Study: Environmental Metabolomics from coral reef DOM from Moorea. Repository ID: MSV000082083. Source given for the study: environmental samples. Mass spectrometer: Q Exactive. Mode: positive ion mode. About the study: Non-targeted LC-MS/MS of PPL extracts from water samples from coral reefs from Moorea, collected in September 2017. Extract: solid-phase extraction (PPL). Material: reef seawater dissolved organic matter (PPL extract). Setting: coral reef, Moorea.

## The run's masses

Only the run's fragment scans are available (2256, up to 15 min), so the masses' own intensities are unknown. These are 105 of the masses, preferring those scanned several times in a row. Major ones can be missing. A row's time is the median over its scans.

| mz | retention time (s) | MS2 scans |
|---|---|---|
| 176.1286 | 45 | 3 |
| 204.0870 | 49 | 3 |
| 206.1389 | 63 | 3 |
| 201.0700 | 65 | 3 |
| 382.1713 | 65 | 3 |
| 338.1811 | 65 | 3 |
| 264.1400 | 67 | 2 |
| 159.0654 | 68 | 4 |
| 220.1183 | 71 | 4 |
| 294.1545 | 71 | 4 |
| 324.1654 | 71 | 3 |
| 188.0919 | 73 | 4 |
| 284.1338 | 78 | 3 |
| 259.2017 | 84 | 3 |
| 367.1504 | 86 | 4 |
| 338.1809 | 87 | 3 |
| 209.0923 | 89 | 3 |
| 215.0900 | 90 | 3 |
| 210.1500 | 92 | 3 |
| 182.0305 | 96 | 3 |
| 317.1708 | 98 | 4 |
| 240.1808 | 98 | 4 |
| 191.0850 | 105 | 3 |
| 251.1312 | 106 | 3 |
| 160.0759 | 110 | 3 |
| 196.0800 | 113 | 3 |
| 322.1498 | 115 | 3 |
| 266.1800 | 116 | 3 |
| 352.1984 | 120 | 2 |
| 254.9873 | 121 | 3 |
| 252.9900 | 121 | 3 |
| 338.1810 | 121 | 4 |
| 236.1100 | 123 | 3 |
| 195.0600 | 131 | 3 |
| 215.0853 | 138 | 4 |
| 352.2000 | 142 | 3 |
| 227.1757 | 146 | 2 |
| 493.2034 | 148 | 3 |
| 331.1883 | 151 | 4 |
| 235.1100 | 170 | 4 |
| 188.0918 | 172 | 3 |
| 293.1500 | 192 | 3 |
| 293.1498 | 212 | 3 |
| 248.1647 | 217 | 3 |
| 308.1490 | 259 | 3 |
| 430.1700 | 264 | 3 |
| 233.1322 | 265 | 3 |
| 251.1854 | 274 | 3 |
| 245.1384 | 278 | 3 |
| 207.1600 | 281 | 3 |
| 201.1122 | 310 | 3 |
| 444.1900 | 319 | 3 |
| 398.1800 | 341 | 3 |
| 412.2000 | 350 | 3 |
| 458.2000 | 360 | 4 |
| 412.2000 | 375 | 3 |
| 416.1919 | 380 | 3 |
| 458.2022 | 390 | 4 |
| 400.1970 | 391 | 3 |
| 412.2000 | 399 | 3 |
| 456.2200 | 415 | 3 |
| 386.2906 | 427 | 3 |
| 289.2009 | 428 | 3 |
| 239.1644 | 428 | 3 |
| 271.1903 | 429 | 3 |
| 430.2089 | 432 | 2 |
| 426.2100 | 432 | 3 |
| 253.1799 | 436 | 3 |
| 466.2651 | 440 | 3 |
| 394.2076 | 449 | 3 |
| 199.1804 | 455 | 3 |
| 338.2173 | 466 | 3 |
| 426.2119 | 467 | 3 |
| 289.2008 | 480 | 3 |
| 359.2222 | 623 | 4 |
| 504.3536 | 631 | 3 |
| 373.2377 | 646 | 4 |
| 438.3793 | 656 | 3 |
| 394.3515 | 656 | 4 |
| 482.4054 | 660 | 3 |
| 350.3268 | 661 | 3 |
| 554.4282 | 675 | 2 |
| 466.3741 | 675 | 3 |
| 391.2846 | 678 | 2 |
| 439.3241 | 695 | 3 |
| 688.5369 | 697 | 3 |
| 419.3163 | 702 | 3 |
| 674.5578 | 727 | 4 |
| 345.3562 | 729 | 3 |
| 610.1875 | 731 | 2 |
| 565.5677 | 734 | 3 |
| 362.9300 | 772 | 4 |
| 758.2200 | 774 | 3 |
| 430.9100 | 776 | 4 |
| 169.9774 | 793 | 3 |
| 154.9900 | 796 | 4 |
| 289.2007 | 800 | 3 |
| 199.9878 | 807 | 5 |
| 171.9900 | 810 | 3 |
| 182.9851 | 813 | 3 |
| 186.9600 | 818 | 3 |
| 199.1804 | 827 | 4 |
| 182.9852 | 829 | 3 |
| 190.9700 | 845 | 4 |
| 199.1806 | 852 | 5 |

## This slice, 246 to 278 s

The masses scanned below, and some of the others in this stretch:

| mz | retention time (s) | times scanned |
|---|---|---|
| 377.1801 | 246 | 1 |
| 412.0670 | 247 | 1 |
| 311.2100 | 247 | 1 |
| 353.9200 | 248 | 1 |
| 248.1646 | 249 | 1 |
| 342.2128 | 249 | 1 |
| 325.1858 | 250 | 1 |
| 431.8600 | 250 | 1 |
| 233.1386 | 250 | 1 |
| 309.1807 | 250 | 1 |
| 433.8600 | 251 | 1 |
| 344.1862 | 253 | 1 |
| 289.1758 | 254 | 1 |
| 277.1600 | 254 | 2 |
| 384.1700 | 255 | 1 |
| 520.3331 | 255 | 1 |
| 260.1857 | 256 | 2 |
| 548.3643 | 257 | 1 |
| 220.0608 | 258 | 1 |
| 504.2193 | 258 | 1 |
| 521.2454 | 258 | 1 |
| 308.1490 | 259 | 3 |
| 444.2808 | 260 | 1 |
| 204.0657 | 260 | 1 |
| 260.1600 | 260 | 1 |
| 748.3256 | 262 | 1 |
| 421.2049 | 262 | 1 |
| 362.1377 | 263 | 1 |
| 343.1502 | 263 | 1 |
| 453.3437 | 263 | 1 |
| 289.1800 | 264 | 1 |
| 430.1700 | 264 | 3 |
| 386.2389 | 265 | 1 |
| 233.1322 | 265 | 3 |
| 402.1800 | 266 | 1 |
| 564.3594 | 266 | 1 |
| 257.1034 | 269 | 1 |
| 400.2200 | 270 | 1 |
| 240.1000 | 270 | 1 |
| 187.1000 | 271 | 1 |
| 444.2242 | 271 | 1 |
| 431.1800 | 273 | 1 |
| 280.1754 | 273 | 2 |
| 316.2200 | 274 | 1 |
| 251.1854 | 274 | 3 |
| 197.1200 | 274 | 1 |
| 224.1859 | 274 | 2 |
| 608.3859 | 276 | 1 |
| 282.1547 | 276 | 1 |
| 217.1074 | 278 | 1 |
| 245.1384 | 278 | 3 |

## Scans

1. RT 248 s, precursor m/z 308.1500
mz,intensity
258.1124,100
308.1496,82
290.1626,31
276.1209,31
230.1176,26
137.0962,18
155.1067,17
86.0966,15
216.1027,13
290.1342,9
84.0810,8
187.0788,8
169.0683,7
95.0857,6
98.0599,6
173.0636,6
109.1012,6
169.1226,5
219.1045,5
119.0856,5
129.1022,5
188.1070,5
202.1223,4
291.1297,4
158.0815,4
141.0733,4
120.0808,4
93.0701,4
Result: Tentative composition C16H22NO5+. A better scan would help confirm this.
Annotated peaks:
m/z 84.0810 C5H10N+
m/z 86.0966 C5H12N+
m/z 95.0857 C7H11+
m/z 98.0599 C5H8NO+
m/z 109.1012 C8H13+
m/z 119.0856 C9H11+
m/z 120.0808 C8H10N+
m/z 137.0962 C9H13O+
m/z 155.1067 C9H15O2+
m/z 158.0815 C7H12NO3+
m/z 169.1226 C10H17O2+
m/z 188.1070 C12H14NO+
m/z 202.1223 C13H16NO+
m/z 216.1027 C13H14NO2+
m/z 230.1176 C14H16NO2+
m/z 258.1124 C15H16NO3+
m/z 308.1496 precursor

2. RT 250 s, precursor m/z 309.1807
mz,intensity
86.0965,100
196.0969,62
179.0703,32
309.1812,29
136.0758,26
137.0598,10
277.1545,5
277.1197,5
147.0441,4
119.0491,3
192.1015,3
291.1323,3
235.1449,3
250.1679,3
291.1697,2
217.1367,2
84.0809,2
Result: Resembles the [M+H]+ spectrum of Ile-Tyr (CCC(C)C(N)C(=O)NC(Cc1ccc(O)cc1)C(=O)O, m/z 295.1652); the precursor differs by +CH2. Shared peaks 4, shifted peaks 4. So [M+H]+ of C16H24N2O4. Most simply one more CH2 (methylated form or homolog), position undetermined. The scaffold is a hypothesis.
Annotated peaks:
m/z 84.0809 C5H10N+
m/z 86.0965 C5H12N+
m/z 119.0491 C8H7O+
m/z 136.0758 C8H10NO+
m/z 137.0598 C8H9O2+
m/z 147.0441 C9H7O2+
m/z 179.0703 C10H11O3+
m/z 196.0969 C10H14NO3+
m/z 309.1812 precursor

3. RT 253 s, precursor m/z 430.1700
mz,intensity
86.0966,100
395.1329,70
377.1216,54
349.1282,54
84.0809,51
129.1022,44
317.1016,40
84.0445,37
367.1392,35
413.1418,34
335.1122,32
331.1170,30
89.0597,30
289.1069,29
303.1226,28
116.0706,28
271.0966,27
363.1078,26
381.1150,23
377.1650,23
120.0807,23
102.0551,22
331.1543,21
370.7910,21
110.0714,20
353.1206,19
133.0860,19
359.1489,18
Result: Composition C19H28NO10+; not identified further.
Annotated peaks:
m/z 89.0597 C4H9O2+
m/z 133.0860 C6H13O3+
m/z 271.0966 C16H15O4+
m/z 289.1069 C16H17O5+
m/z 303.1226 C17H19O5+
m/z 317.1016 C17H17O6+
m/z 331.1170 C18H19O6+
m/z 335.1122 C17H19O7+
m/z 349.1282 C18H21O7+
m/z 363.1078 C18H19O8+
m/z 367.1392 C18H23O8+
m/z 395.1329 C19H23O9+

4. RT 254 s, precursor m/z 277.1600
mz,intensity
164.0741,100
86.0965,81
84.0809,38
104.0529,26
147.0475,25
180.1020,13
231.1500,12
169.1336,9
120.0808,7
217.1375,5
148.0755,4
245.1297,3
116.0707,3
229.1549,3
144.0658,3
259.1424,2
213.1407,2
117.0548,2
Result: C12H25N2O3S+; most likely C12H24N2O3S as [M+H]+. No structure assigned. Likely class: Carboxylic acids and derivatives.
Annotated peaks:
m/z 84.0809 C5H10N+
m/z 86.0965 C5H12N+
m/z 104.0529 C4H10NS+
m/z 120.0808 C8H10N+
m/z 147.0475 C6H11O2S+
m/z 148.0755 C9H10NO+
m/z 164.0741 C6H14NO2S+
m/z 169.1336 C9H17N2O+
m/z 180.1020 C10H14NO2+
m/z 217.1375 C10H21N2OS+
Chance of each structure for C12H24N2O3S [M+H]+:
COC(=O)C(CCSC)NC(=O)C(N)CC(C)C (in silico) 0.12
something else 0.88

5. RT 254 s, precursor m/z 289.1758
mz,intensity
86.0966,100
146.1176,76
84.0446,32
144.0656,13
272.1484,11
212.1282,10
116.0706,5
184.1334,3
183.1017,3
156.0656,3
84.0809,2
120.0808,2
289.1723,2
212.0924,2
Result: C13H25N2O5+; most likely C13H24N2O5 as [M+H]+. No structure assigned.
Annotated peaks:
m/z 84.0446 C4H6NO+
m/z 86.0966 C5H12N+
m/z 116.0706 C5H10NO2+
m/z 144.0656 C6H10NO3+
m/z 146.1176 C7H16NO2+
m/z 212.1282 C11H18NO3+
m/z 272.1484 C13H22NO5+
Chance of each structure for C13H24N2O5 [M+H]+:
COC(=O)C(N)CCC(=O)NC(CC(C)C)C(=O)OC (in silico) 0.13
something else 0.87

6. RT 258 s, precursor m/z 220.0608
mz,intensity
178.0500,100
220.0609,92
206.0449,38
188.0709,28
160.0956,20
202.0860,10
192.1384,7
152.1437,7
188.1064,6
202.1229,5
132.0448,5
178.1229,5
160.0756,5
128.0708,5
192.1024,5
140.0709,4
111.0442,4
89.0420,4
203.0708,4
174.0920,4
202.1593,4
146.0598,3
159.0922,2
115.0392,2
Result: Tentative composition C11H10NO4+. The call may need more than this one scan.
Annotated peaks:
m/z 111.0442 C6H7O2+
m/z 132.0448 C8H6NO+
m/z 178.0500 C9H8NO3+
m/z 206.0449 C10H8NO4+
m/z 220.0609 precursor

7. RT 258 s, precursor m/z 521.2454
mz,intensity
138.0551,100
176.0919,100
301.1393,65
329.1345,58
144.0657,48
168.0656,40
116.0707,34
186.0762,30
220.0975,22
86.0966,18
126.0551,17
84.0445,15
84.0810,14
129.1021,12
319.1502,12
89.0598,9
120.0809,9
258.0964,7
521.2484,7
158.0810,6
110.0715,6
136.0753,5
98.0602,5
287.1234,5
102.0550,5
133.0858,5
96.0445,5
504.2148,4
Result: Composition C21H37N4O11+; not identified further. Another ion of the same compound would help confirm this.
Annotated peaks:
m/z 84.0445 C4H6NO+
m/z 84.0810 C5H10N+
m/z 86.0966 C5H12N+
m/z 89.0598 C4H9O2+
m/z 96.0445 C5H6NO+
m/z 98.0602 C5H8NO+
m/z 102.0550 C4H8NO2+
m/z 110.0715 C5H8N3+
m/z 116.0707 C5H10NO2+
m/z 120.0809 C8H10N+
m/z 126.0551 C6H8NO2+
m/z 129.1021 C6H13N2O+
m/z 133.0858 C6H13O3+
m/z 136.0753 C8H10NO+
m/z 138.0551 C7H8NO2+
m/z 144.0657 C6H10NO3+
m/z 158.0810 C7H12NO3+
m/z 168.0656 C8H10NO3+
m/z 176.0919 C7H14NO4+
m/z 186.0762 C8H12NO4+
m/z 220.0975 C12H14NO3+
m/z 287.1234 C12H19N2O6+
m/z 301.1393 C13H21N2O6+
m/z 319.1502 C13H23N2O7+
m/z 329.1345 C14H21N2O7+
m/z 521.2484 precursor

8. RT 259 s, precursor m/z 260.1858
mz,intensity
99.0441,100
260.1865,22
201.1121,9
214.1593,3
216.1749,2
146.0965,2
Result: Composition C13H26NO4+; not identified further.
Annotated peaks:
m/z 99.0441 C5H7O2+
m/z 201.1121 C10H17O4+
m/z 260.1865 precursor
Chance of each structure for C13H26NO4 [M]+:
[4-carboxy-3-(3-methylbutanoyloxy)butyl]-trimethylazanium, CC(C)CC(=O)OC(CC[N+](C)(C)C)CC(=O)O 0.09
(4-carboxy-3-pentanoyloxybutyl)-trimethylazanium, CCCCC(=O)OC(CC[N+](C)(C)C)CC(=O)O 0.05
something else 0.86

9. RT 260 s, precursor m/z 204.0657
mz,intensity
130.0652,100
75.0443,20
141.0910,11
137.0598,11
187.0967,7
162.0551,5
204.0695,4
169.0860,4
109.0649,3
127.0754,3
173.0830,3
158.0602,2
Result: C11H10NO3+; most likely C11H9NO3 as [M+H]+. No structure assigned.
Annotated peaks:
m/z 130.0652 C9H8N+
m/z 137.0598 C8H9O2+
m/z 162.0551 C9H8NO2+
Chance of each structure for C11H9NO3 [M+H]+:
Indole-3-pyrubate, O=C(O)C(=O)Cc1c[nH]c2ccccc12 0.07
methyl 4-oxo-1H-quinoline-2-carboxylate, COC(=O)c1cc(=O)c2ccccc2[nH]1 0.04
something else 0.89

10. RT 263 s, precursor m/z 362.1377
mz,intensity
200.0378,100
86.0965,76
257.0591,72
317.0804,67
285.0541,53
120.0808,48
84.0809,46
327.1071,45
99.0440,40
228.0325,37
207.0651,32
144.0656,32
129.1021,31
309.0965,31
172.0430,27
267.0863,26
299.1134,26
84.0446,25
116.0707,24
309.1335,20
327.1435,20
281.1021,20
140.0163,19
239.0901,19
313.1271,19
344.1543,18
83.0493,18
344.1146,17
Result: Neutral losses: C2H7N to 317.0804. Low-mass fragments fit 144.0656 C6H10NO3+, 129.1021 C6H13N2O+, 120.0808 C8H10N+, 116.0707 C5H10NO2+, 99.0440 C5H7O2+, 86.0965 C5H12N+, 84.0809 C5H10N+, 84.0446 C4H6NO+, 83.0493 C5H7O+. Ranked ion formulas (unconfirmed): C14H24N3O6S+ 0.09. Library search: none.

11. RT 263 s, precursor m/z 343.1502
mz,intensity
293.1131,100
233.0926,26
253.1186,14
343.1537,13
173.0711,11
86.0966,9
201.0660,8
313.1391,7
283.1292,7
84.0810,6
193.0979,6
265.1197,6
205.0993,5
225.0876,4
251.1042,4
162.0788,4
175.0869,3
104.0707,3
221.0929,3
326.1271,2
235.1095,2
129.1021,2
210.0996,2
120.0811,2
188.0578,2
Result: C15H23N2O7+; most likely C15H22N2O7 as [M+H]+. No structure assigned.
Annotated peaks:
m/z 84.0810 C5H10N+
m/z 86.0966 C5H12N+
m/z 173.0711 C10H9N2O+
m/z 193.0979 C10H13N2O2+
m/z 225.0876 C10H13N2O4+
m/z 233.0926 C12H13N2O3+
m/z 253.1186 C12H17N2O4+
m/z 283.1292 C13H19N2O5+
m/z 293.1131 C14H17N2O5+
m/z 313.1391 C14H21N2O6+
m/z 343.1537 precursor

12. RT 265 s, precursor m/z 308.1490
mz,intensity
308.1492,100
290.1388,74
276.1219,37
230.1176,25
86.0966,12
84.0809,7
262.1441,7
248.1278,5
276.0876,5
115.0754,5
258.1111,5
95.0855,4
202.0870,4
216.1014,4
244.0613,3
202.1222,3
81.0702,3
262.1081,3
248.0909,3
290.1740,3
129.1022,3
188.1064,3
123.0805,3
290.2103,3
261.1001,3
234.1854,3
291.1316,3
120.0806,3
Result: C16H22NO5+; most likely C16H21NO5 as [M+H]+. No structure assigned.
Annotated peaks:
m/z 81.0702 C6H9+
m/z 84.0809 C5H10N+
m/z 86.0966 C5H12N+
m/z 95.0855 C7H11+
m/z 115.0754 C6H11O2+
m/z 123.0805 C8H11O+
m/z 188.1064 C12H14NO+
m/z 202.0870 C12H12NO2+
m/z 202.1222 C13H16NO+
m/z 216.1014 C13H14NO2+
m/z 230.1176 C14H16NO2+
m/z 248.0909 C13H14NO4+
m/z 248.1278 C14H18NO3+
m/z 262.1081 C14H16NO4+
m/z 262.1441 C15H20NO3+
m/z 290.1388 C16H20NO4+
m/z 308.1492 precursor

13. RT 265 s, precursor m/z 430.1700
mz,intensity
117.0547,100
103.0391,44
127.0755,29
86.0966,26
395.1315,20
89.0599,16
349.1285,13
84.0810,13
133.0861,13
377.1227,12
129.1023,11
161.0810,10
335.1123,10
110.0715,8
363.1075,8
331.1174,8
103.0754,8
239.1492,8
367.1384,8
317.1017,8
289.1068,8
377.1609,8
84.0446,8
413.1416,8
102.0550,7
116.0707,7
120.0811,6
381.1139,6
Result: Composition C19H28NO10+; not identified further.
Annotated peaks:
m/z 89.0599 C4H9O2+
m/z 103.0391 C4H7O3+
m/z 103.0754 C5H11O2+
m/z 117.0547 C5H9O3+
m/z 127.0755 C7H11O2+
m/z 133.0861 C6H13O3+
m/z 161.0810 C7H13O4+
m/z 239.1492 C10H23O6+
m/z 289.1068 C16H17O5+
m/z 317.1017 C17H17O6+
m/z 331.1174 C18H19O6+
m/z 335.1123 C17H19O7+
m/z 349.1285 C18H21O7+
m/z 363.1075 C18H19O8+
m/z 367.1384 C18H23O8+
m/z 377.1227 C19H21O8+

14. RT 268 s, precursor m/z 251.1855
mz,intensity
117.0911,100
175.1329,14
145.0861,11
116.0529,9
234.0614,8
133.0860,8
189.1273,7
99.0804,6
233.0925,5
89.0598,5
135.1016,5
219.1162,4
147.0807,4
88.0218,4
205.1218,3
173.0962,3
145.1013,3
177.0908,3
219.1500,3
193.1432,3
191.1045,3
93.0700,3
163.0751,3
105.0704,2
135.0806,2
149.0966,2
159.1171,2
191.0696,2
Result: C12H27O5+; most likely C12H26O5 as [M+H]+. No structure assigned. Likely class: Organooxygen compounds.
Annotated peaks:
m/z 89.0598 C4H9O2+
m/z 99.0804 C6H11O+
m/z 117.0911 C6H13O2+
m/z 133.0860 C6H13O3+
m/z 135.1016 C6H15O3+
m/z 175.1329 C9H19O3+

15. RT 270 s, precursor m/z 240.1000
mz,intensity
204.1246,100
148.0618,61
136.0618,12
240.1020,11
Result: Tentative composition C10H15ClN5+.
Annotated peaks:
m/z 136.0618 C5H6N5+
m/z 148.0618 C6H6N5+
m/z 204.1246 C10H14N5+
m/z 240.1020 precursor

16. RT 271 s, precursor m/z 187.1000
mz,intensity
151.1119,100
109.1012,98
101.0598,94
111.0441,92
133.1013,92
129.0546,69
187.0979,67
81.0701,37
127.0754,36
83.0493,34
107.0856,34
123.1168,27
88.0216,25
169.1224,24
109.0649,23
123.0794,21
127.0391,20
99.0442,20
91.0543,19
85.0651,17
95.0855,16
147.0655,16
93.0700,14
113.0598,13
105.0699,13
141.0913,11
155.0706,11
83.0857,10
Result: Low-mass fragments fit 133.1013 C10H13+, 123.1168 C9H15+, 109.1012 C8H13+, 107.0856 C8H11+, 95.0855 C7H11+, 93.0700 C7H9+, 83.0857 C6H11+, 81.0701 C6H9+. No formula scored well. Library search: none.

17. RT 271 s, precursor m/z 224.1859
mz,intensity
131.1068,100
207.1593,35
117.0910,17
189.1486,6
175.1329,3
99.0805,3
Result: C10H26NO4+; most likely C10H22O4 as [M+NH4]+. No structure assigned. Likely class: Organooxygen compounds.
Annotated peaks:
m/z 117.0910 C6H13O2+
m/z 131.1068 C7H15O2+
m/z 189.1486 C10H21O3+
m/z 207.1593 C10H23O4+
Chance of each structure for C10H22O4 [M+NH4]+:
COCC(C)OCC(C)OCC(C)O 0.08
3-[3-(3-methoxypropoxy)propoxy]propan-1-ol, COCCCOCCCOCCCO 0.07
1-[1-(2-methoxypropoxy)propan-2-yloxy]propan-2-ol, COC(C)COCC(C)OCC(C)O 0.07
1-[2-(2-methoxypropoxy)propoxy]propan-2-ol, COC(C)COC(C)COCC(C)O 0.03
something else 0.75

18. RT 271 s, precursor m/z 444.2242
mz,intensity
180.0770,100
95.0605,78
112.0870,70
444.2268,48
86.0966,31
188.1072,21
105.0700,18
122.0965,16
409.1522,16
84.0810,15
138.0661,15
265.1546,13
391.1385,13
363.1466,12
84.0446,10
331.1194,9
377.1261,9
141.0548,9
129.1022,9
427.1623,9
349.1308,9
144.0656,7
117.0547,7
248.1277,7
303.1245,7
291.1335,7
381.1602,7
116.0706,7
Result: C22H30N5O5+; most likely C22H29N5O5 as [M+H]+. No structure assigned.
Annotated peaks:
m/z 84.0446 C4H6NO+
m/z 84.0810 C5H10N+
m/z 86.0966 C5H12N+
m/z 95.0605 C5H7N2+
m/z 105.0700 C8H9+
m/z 112.0870 C5H10N3+
m/z 116.0706 C5H10NO2+
m/z 117.0547 C5H9O3+
m/z 122.0965 C8H12N+
m/z 129.1022 C6H13N2O+
m/z 138.0661 C6H8N3O+
m/z 141.0548 C7H9O3+
m/z 144.0656 C6H10NO3+
m/z 180.0770 C8H10N3O2+
m/z 188.1072 C12H14NO+
m/z 248.1277 C14H18NO3+
m/z 265.1546 C14H21N2O3+
m/z 291.1335 C15H19N2O4+
m/z 331.1194 C19H15N4O2+
m/z 349.1308 C19H17N4O3+
m/z 444.2268 precursor

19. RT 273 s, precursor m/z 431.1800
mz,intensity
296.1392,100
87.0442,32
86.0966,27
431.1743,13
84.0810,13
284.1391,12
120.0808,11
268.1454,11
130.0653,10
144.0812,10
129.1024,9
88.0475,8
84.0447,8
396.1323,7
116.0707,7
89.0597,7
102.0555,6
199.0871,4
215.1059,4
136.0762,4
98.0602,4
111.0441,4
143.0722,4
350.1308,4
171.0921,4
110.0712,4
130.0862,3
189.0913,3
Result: Low-mass fragments fit 144.0812 C10H10N+, 130.0653 C9H8N+, 129.1024 C6H13N2O+, 120.0808 C8H10N+, 116.0707 C5H10NO2+, 102.0555 C4H8NO2+, 89.0597 C4H9O2+, 87.0442 C4H7O2+, 86.0966 C5H12N+, 84.0810 C5H10N+, 84.0447 C4H6NO+. No formula scored well. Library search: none.

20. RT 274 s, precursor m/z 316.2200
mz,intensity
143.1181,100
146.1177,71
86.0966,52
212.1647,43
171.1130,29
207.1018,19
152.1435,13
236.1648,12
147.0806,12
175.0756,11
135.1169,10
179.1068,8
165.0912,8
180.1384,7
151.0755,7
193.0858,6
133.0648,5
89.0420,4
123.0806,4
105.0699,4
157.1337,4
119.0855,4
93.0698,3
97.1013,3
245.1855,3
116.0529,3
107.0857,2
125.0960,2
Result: Low-mass fragments fit 146.1177 C7H16NO2+, 86.0966 C5H12N+. No formula scored well. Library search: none.

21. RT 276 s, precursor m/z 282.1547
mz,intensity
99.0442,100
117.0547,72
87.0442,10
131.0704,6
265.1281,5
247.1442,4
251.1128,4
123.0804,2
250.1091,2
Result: C11H24NO7+; most likely C11H20O7 as [M+NH4]+. No structure assigned.
Annotated peaks:
m/z 87.0442 C4H7O2+
m/z 99.0442 C5H7O2+
m/z 117.0547 C5H9O3+
m/z 131.0704 C6H11O3+
m/z 265.1281 C11H21O7+

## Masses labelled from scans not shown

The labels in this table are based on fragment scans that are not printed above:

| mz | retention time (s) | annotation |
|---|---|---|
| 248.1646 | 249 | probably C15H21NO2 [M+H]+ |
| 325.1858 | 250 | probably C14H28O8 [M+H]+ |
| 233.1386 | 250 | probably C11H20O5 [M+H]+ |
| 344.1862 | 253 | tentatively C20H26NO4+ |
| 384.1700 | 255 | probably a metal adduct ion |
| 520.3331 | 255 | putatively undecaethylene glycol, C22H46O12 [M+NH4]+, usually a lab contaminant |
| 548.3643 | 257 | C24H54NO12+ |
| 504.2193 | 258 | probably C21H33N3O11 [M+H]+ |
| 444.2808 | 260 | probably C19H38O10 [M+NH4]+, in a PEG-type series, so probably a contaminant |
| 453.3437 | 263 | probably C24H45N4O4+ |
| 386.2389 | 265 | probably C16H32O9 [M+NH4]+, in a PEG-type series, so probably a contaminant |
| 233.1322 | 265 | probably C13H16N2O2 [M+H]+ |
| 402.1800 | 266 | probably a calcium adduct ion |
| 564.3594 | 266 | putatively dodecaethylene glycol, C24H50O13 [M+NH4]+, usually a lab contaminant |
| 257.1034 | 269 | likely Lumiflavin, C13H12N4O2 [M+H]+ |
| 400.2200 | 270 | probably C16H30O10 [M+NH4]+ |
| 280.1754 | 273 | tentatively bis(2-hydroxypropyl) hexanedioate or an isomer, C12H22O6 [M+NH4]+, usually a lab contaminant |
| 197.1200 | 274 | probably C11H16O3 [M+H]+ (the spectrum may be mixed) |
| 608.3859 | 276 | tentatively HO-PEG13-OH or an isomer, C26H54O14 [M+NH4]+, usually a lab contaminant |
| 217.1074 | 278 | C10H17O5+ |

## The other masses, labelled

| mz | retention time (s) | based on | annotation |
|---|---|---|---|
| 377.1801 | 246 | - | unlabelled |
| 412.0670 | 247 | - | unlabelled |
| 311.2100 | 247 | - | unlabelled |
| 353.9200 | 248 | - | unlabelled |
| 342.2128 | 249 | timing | probably [M+NH4]+ of the molecule that gives 325.1858 (C14H28O8) |
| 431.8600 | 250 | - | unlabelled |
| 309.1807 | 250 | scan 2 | probably C16H24N2O4 [M+H]+ |
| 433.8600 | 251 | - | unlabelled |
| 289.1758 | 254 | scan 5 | probably C13H24N2O5 [M+H]+ |
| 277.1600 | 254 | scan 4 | probably C12H24N2O3S [M+H]+ |
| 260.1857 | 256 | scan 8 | C13H26NO4+ |
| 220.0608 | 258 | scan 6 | tentatively C11H10NO4+ |
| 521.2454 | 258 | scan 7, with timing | probably [M+NH4]+ of the molecule that gives 504.2193 (C21H33N3O11) |
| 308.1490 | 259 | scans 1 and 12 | probably C16H21NO5 [M+H]+ |
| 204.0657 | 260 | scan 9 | probably C11H9NO3 [M+H]+ |
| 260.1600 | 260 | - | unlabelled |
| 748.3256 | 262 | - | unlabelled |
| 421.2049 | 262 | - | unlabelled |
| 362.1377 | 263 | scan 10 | unlabelled |
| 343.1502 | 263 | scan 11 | probably C15H22N2O7 [M+H]+ |
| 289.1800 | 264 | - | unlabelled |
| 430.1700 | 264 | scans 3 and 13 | C19H28NO10+ |
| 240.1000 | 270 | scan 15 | tentatively C10H15ClN5+ |
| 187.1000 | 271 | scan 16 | unlabelled |
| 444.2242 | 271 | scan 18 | probably C22H29N5O5 [M+H]+ |
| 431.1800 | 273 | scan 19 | unlabelled |
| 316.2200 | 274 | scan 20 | unlabelled |
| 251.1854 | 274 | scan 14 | probably C12H26O5 [M+H]+ |
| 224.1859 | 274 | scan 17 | probably C10H22O4 [M+NH4]+ |
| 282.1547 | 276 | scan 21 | probably C11H20O7 [M+NH4]+, in a PEG-type series, so probably a contaminant |
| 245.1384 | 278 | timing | probably [M+H-H2O]+ of the molecule that gives 280.1754 (tentatively bis(2-hydroxypropyl) hexanedioate or an isomer), usually a lab contaminant |

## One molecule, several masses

- At 250 s, 2 masses probably come from one molecule, C14H28O8: 325.1858 [M+H]+ and 342.2128 [M+NH4]+.
- At 258 s, 2 masses probably come from one molecule, C21H33N3O11: 504.2193 [M+H]+ and 521.2454 [M+NH4]+.
- At 273 s, 2 masses probably come from one molecule, tentatively bis(2-hydroxypropyl) hexanedioate or an isomer (C12H22O6), usually a lab contaminant: 280.1754 [M+NH4]+ and 245.1384 [M+H-H2O]+.